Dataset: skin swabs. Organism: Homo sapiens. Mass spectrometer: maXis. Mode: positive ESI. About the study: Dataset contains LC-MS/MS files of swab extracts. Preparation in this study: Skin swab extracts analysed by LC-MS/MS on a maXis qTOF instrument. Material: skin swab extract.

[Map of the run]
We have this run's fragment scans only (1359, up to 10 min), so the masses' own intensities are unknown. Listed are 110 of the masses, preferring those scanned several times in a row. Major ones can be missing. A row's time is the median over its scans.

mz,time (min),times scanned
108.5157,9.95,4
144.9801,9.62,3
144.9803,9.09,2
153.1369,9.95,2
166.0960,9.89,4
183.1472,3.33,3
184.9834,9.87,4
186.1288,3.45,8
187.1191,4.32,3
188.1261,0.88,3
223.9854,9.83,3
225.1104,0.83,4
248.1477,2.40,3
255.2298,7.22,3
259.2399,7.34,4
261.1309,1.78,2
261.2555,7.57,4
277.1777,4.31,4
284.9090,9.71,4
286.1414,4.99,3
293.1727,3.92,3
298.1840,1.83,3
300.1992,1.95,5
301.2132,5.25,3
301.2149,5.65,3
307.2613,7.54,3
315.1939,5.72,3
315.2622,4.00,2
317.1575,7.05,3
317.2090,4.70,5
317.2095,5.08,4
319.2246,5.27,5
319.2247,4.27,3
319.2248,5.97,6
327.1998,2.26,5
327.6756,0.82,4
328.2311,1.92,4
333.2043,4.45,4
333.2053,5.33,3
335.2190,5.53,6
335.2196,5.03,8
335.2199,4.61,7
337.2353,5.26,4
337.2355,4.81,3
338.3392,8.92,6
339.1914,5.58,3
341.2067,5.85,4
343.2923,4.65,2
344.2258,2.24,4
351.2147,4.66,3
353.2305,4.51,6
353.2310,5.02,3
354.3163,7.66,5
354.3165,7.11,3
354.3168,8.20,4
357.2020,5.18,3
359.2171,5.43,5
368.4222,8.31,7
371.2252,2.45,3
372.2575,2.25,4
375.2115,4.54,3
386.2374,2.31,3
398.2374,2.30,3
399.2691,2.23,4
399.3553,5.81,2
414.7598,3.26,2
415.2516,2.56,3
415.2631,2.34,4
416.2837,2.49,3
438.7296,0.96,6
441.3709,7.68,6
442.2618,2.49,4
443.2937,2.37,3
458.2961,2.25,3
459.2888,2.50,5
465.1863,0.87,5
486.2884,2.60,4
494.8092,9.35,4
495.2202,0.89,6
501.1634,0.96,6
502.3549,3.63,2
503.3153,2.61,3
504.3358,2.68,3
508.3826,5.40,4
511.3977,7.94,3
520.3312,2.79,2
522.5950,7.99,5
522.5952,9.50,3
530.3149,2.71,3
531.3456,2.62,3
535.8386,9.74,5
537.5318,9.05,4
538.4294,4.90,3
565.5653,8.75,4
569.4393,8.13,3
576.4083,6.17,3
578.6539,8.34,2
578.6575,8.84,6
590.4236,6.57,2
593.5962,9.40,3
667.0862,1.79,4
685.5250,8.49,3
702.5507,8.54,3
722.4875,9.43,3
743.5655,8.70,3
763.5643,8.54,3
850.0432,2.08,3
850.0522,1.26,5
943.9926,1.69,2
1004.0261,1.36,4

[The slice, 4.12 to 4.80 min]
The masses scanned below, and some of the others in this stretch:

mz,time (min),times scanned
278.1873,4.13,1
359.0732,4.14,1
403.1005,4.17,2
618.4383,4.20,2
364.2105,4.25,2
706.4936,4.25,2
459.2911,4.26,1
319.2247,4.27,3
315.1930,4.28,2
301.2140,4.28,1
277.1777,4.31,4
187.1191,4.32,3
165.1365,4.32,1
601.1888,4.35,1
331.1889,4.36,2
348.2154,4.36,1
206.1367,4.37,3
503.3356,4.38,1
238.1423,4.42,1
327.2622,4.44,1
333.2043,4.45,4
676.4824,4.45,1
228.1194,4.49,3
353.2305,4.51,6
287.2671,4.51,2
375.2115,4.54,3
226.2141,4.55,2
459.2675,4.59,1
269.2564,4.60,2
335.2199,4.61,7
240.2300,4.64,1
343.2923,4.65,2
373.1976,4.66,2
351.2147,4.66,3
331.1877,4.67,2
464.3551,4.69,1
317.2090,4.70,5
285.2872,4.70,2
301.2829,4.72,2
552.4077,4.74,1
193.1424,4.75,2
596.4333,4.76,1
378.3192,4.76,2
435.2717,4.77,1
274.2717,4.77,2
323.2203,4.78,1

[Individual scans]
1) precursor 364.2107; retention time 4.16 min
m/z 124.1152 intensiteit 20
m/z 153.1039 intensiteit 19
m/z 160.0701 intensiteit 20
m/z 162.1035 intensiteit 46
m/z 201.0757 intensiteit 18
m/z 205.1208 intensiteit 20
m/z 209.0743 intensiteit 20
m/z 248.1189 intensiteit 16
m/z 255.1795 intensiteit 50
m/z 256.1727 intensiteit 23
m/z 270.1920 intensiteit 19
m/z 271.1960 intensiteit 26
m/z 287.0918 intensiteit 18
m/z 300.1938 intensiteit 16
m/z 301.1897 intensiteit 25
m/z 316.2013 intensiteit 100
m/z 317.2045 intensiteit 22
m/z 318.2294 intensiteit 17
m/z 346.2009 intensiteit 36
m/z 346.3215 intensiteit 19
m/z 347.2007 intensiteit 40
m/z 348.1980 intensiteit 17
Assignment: Tentative composition C20H30NO5+. A better scan would help confirm this. Some main peaks are unassigned, so the spectrum may be mixed.

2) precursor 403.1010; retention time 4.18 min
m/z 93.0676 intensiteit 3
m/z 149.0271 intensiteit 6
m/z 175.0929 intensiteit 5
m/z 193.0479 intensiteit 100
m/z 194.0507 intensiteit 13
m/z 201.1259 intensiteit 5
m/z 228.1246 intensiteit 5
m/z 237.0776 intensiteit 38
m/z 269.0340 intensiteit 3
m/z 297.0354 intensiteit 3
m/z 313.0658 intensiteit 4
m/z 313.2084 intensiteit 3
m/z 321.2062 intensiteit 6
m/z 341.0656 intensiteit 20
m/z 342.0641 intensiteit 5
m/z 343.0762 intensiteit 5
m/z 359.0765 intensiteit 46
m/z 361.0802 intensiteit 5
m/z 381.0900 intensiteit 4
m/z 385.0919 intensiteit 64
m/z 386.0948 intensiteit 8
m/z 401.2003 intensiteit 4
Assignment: Tentatively O=C(O)c1ccc(C(=O)OCCOC(=O)c2ccc(C(=O)OCCO)cc2)cc1 (C20H18O9, [M+H]+). Class: Benzene and substituted derivatives.
Peaks:
- 385.0919: C20H17O8+ loss of H2O
- 359.0765: C18H15O8+ loss of C2H4O
- 341.0656: C18H13O7+ loss of C2H6O2
- 237.0776: C12H13O5+
- 193.0479: C10H9O4+
Ranked candidates for C20H18O9 [M+H]+:
- O=C(O)c1ccc(C(=O)OCCOC(=O)c2ccc(C(=O)OCCO)cc2)cc1, p=55%
- O=C(O)c1ccc(C(=O)OCCOCCOC(=O)c2ccc(C(=O)O)cc2)cc1, p=3%
- not listed, p=42%

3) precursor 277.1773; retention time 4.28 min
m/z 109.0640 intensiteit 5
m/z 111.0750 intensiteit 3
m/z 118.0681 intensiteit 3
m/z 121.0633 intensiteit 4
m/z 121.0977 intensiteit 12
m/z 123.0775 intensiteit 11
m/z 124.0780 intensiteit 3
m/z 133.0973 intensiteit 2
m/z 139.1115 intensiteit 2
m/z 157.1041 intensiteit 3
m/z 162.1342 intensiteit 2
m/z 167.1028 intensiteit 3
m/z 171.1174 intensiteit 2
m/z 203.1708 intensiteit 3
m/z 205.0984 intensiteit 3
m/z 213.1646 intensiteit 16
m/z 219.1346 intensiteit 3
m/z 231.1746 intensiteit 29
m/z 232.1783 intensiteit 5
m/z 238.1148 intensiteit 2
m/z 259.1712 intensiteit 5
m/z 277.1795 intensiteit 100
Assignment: Ion formula C17H25O3+; adduct and structure open. A better scan would help confirm this.
Peaks:
- 277.1795: C17H25O3+ precursor
- 259.1712: C17H23O2+ loss of H2O
- 231.1746: C16H23O+ loss of CH2O2
- 213.1646: C16H21+ loss of CH2O2 + H2O
- 171.1174: C13H15+
- 139.1115: C9H15O+
- 121.0633: C8H9O+
- 109.0640: C7H9O+

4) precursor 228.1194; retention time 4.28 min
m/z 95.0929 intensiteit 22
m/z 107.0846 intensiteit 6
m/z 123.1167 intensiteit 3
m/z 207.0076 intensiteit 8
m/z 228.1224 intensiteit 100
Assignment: Ion formula C9H19NNaO4+; adduct and structure open. This ion alone may not settle the call.

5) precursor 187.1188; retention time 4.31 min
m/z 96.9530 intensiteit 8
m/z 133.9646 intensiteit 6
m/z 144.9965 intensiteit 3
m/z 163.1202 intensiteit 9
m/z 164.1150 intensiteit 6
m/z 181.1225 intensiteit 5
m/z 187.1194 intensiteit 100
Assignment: Tentative composition C10H16N2Na+. This ion alone may not settle the call.

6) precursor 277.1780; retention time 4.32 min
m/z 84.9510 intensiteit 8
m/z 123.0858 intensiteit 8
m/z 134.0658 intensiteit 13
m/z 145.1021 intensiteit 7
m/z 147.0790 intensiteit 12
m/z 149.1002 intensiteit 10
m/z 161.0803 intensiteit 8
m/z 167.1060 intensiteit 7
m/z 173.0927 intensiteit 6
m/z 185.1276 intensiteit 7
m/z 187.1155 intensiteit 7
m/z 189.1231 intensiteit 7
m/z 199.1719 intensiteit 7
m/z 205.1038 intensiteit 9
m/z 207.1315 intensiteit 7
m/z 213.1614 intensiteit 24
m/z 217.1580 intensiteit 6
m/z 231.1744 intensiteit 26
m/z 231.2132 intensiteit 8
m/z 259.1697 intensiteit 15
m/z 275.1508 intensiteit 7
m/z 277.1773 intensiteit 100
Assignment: Tentative composition C17H25O3+.

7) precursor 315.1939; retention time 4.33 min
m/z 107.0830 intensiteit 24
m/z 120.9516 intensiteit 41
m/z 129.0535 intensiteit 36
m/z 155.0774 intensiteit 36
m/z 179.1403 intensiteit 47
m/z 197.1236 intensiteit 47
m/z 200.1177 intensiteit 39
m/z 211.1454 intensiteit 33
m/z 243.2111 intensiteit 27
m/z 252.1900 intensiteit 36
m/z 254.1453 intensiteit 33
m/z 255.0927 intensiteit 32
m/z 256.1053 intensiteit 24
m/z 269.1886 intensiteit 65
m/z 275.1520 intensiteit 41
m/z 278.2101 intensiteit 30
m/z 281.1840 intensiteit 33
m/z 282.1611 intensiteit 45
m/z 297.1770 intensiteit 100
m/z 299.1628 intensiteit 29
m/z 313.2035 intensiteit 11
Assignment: Losses from the precursor: CH2O2 to 269.1886. Ranked ion formulas (unconfirmed): C15H27N2O5+ 0.08. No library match.

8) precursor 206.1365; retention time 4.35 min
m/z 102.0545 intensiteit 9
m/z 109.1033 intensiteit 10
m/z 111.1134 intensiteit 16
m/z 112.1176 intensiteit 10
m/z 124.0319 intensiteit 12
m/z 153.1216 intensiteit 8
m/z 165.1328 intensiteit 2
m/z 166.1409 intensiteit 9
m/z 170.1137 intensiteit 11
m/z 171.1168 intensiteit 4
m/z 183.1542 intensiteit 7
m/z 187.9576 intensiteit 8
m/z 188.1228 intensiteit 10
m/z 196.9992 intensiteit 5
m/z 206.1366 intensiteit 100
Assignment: Tentative composition C9H20NO4+. A better scan would help confirm this.

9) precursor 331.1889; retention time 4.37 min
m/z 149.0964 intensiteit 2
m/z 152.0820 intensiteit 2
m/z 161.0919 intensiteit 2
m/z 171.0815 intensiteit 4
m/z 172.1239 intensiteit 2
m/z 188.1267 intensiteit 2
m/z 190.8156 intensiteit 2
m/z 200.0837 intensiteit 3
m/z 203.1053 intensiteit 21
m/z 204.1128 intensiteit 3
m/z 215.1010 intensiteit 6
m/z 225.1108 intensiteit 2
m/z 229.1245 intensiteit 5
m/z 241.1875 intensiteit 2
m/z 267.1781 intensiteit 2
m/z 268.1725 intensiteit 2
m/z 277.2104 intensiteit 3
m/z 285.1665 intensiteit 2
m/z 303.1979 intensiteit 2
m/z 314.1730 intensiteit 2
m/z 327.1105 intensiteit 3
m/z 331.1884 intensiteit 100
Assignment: C20H27O4+; most likely C20H26O4 as [M+H]+. No structure assigned.
Peaks:
- 331.1884: C20H27O4+ precursor
- 303.1979: C19H27O3+ loss of CO
- 229.1245: C15H17O2+
- 225.1108: C12H17O4+
- 203.1053: C13H15O2+
- 171.0815: C12H11O+
- 149.0964: C10H13O+

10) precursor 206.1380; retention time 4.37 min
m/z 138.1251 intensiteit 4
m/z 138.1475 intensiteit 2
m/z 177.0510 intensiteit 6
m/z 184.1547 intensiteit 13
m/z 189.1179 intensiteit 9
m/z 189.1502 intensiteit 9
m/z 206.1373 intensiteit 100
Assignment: Tentative composition C9H20NO4+. A better scan would help confirm this.

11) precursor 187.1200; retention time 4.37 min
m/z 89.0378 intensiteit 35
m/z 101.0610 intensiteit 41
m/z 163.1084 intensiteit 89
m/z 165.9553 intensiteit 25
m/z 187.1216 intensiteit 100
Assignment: Ion formula C10H16N2Na+; adduct and structure open. This ion alone may not settle the call.

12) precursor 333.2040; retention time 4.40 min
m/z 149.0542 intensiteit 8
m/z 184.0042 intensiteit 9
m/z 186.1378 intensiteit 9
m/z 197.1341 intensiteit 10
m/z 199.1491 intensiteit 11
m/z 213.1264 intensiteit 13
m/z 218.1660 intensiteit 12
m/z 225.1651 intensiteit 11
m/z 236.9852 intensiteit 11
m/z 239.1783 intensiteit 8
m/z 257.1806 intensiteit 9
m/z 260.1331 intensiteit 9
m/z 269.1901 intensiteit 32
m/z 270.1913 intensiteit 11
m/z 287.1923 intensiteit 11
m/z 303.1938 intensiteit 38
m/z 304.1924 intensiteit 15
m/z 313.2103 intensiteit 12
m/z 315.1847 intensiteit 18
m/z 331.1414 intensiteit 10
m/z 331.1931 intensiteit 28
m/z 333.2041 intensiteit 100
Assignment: Ion formula C20H29O4+; adduct and structure open. A better scan would help confirm this.

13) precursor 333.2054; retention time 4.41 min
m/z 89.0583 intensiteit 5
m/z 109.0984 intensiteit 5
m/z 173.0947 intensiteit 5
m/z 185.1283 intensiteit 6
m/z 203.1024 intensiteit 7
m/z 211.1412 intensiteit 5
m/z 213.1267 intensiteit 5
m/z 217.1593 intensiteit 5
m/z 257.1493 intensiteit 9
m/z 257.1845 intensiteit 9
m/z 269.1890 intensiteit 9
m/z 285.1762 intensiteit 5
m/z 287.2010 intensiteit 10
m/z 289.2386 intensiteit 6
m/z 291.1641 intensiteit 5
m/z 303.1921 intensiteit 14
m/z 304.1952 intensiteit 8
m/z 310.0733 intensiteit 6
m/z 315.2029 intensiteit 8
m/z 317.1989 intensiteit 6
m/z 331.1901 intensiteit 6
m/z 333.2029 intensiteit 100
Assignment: C20H29O4+; most likely C20H28O4 as [M+H]+. No structure assigned.

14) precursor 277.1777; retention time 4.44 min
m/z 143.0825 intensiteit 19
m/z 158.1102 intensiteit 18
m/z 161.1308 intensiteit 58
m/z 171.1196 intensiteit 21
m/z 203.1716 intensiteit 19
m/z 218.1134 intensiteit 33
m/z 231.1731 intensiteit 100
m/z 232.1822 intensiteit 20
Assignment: Tentative composition C17H25O3+. A better scan would help confirm this.
Peaks:
- 231.1731: C16H23O+ loss of CH2O2
- 161.1308: C12H17+
Ranked candidates for C17H24O3 [M+H]+:
- 13-Keto-8(14)-Podocarpen-18-oic acid, CC1(C(=O)O)CCCC2(C)C3CCC(=O)C=C3CCC12, p=4%
- CC(C)=C1CC(C)(C(=O)O)C23CCCC12CC(=O)CC3, p=4%
- O=C1CCCC(C2C3CC(C4CCCC43)C2C(=O)O)C1, p=3%
- not listed, p=89%

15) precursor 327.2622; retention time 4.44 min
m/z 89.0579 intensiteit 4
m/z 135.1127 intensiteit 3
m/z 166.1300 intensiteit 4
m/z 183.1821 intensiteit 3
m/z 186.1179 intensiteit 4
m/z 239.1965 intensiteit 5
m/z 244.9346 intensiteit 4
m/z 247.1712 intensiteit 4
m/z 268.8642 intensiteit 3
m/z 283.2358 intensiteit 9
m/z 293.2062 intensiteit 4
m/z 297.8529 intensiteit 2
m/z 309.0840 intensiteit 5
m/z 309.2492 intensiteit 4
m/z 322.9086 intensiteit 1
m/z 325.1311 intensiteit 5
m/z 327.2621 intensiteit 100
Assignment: Losses from the precursor: H2O to 309.2492. Fragments with one fitting formula: 89.0579 C4H9O2+. Often a marker: 89.0579 (polyethylene glycol unit); isomers are possible. No formula scored well. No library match.

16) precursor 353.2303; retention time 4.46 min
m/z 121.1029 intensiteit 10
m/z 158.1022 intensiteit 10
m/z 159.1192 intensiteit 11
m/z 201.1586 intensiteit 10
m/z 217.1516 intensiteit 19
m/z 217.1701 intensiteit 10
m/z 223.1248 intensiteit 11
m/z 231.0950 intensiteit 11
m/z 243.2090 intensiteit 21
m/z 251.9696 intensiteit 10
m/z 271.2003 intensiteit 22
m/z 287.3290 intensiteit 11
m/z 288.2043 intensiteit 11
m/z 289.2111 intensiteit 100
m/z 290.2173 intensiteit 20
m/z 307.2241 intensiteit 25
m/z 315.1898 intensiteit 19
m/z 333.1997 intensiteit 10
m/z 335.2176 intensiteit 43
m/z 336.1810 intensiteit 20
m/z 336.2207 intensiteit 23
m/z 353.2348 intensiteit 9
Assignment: Tentative composition C20H33O5+. Some main peaks are unassigned, so the spectrum may be mixed.

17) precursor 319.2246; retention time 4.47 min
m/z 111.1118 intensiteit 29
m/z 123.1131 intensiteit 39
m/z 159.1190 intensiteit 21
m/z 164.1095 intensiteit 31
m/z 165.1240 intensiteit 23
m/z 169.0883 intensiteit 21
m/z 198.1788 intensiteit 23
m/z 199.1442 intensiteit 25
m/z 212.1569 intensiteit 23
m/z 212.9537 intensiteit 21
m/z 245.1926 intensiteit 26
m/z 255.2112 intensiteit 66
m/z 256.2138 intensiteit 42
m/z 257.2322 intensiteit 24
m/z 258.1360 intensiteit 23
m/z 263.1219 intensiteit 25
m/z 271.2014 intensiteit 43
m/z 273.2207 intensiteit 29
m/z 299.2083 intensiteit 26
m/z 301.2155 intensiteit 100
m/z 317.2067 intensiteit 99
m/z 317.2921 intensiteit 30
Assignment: Tentative composition C20H31O3+. Some main peaks are unassigned, so the spectrum may be mixed.

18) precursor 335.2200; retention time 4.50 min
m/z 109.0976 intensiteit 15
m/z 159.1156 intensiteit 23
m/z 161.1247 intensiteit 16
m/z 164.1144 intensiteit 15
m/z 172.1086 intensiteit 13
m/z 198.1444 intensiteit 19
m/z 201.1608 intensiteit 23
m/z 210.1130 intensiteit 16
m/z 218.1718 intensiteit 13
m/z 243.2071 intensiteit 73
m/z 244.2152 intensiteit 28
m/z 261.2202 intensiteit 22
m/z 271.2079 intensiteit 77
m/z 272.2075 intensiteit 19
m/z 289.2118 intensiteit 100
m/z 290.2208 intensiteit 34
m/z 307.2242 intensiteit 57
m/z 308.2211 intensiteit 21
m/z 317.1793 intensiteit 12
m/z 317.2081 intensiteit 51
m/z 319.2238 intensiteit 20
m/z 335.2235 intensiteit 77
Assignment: C20H31O4+; most likely C20H30O4 as [M+H]+. No structure assigned.

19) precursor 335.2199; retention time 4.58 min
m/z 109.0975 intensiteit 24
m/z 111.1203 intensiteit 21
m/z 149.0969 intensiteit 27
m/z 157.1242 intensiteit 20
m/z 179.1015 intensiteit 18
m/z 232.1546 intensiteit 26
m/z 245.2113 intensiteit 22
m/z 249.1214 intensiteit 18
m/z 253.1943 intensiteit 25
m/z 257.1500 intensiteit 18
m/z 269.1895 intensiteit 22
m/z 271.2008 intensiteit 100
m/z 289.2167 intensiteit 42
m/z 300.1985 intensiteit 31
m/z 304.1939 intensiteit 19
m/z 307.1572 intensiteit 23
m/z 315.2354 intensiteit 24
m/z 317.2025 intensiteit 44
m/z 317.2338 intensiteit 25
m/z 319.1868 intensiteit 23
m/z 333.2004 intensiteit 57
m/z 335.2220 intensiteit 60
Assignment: Ion formula C20H31O4+; adduct and structure open. A better scan would help confirm this. Some main peaks are unassigned, so the spectrum may be mixed.

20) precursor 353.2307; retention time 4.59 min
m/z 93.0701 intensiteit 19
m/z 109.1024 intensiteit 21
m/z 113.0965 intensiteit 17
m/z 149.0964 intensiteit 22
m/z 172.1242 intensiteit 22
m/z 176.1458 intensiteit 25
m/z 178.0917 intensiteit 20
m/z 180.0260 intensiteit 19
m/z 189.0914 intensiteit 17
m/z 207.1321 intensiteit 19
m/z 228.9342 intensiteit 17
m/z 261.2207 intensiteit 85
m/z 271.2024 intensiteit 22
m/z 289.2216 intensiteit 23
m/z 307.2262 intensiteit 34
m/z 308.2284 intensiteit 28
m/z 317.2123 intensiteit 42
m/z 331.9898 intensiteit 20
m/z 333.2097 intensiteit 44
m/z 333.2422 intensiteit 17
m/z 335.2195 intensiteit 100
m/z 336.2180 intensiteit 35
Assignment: Ion formula C20H33O5+; adduct and structure open.

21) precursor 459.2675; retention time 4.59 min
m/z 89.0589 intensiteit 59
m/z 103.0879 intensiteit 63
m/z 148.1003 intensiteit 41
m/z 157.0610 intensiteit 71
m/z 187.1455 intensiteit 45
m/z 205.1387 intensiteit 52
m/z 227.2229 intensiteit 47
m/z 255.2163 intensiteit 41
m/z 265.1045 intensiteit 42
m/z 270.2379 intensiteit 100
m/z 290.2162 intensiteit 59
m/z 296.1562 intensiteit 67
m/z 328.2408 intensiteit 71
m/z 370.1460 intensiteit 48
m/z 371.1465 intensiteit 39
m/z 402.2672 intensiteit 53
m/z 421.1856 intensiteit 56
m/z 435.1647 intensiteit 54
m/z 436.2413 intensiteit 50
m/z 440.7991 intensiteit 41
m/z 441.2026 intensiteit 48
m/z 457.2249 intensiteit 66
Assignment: Fragments with one fitting formula: 103.0879 C4H11N2O+, 89.0589 C4H9O2+. Often a marker: 89.0589 (polyethylene glycol unit); isomers are possible. No formula scored well. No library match.

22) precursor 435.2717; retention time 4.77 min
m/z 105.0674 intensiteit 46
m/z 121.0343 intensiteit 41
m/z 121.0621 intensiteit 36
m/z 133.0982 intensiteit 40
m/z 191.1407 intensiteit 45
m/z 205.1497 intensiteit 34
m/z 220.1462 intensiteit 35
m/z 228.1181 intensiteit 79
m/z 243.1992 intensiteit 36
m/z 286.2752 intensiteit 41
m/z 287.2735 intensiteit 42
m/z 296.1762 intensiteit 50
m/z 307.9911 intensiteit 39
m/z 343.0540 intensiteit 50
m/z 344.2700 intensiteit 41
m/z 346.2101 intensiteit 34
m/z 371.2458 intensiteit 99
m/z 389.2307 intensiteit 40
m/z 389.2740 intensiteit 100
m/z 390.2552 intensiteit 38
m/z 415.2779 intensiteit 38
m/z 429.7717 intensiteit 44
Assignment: Losses from the precursor: C2H6O to 389.2307. No formula scored well. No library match.

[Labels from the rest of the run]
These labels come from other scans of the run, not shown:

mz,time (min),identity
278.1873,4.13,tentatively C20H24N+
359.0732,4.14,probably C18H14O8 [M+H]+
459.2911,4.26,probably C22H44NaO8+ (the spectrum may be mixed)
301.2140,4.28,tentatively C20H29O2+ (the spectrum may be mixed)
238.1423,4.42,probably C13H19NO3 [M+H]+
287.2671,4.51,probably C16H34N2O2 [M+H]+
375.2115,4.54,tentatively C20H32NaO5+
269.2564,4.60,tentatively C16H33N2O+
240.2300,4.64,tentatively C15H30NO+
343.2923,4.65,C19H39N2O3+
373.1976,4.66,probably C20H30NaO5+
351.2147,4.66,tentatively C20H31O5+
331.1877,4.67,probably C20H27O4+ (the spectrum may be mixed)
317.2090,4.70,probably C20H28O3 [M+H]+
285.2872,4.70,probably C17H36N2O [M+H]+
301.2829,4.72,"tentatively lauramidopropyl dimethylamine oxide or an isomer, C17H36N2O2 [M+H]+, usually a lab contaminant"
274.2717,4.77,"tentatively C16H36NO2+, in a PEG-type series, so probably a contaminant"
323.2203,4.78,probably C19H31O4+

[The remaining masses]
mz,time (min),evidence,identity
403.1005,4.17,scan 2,"tentatively O=C(O)c1ccc(C(=O)OCCOC(=O)c2ccc(C(=O)OCCO)cc2)cc1, C20H18O9 [M+H]+, usually a lab contaminant"
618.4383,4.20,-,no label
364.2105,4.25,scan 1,tentatively C20H30NO5+ (the spectrum may be mixed)
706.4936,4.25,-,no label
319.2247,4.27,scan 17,tentatively C20H31O3+ (the spectrum may be mixed)
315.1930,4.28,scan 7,no label
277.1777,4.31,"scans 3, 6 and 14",probably C17H25O3+
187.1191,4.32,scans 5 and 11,tentatively C10H16N2Na+
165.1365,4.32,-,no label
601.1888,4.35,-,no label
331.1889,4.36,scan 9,probably C20H26O4 [M+H]+
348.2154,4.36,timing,probably [M+NH4]+ of the molecule that gives 331.1889 (C20H26O4)
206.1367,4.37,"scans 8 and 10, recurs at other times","tentatively C9H20NO4+ (perhaps background, or a peak's tail)"
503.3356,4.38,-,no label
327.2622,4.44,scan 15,no label
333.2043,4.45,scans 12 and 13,probably C20H28O4 [M+H]+
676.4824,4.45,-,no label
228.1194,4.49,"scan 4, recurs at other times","probably C9H19NNaO4+ (perhaps background, or a peak's tail)"
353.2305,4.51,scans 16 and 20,tentatively C20H33O5+ (the spectrum may be mixed)
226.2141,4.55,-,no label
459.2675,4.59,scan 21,no label
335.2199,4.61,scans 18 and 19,probably C20H30O4 [M+H]+
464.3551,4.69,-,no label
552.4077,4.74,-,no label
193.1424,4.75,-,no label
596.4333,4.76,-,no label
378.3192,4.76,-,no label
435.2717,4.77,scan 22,no label

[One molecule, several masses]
- At 4.36 min, 2 masses probably come from one molecule, C20H26O4: 331.1889 [M+H]+ and 348.2154 [M+NH4]+.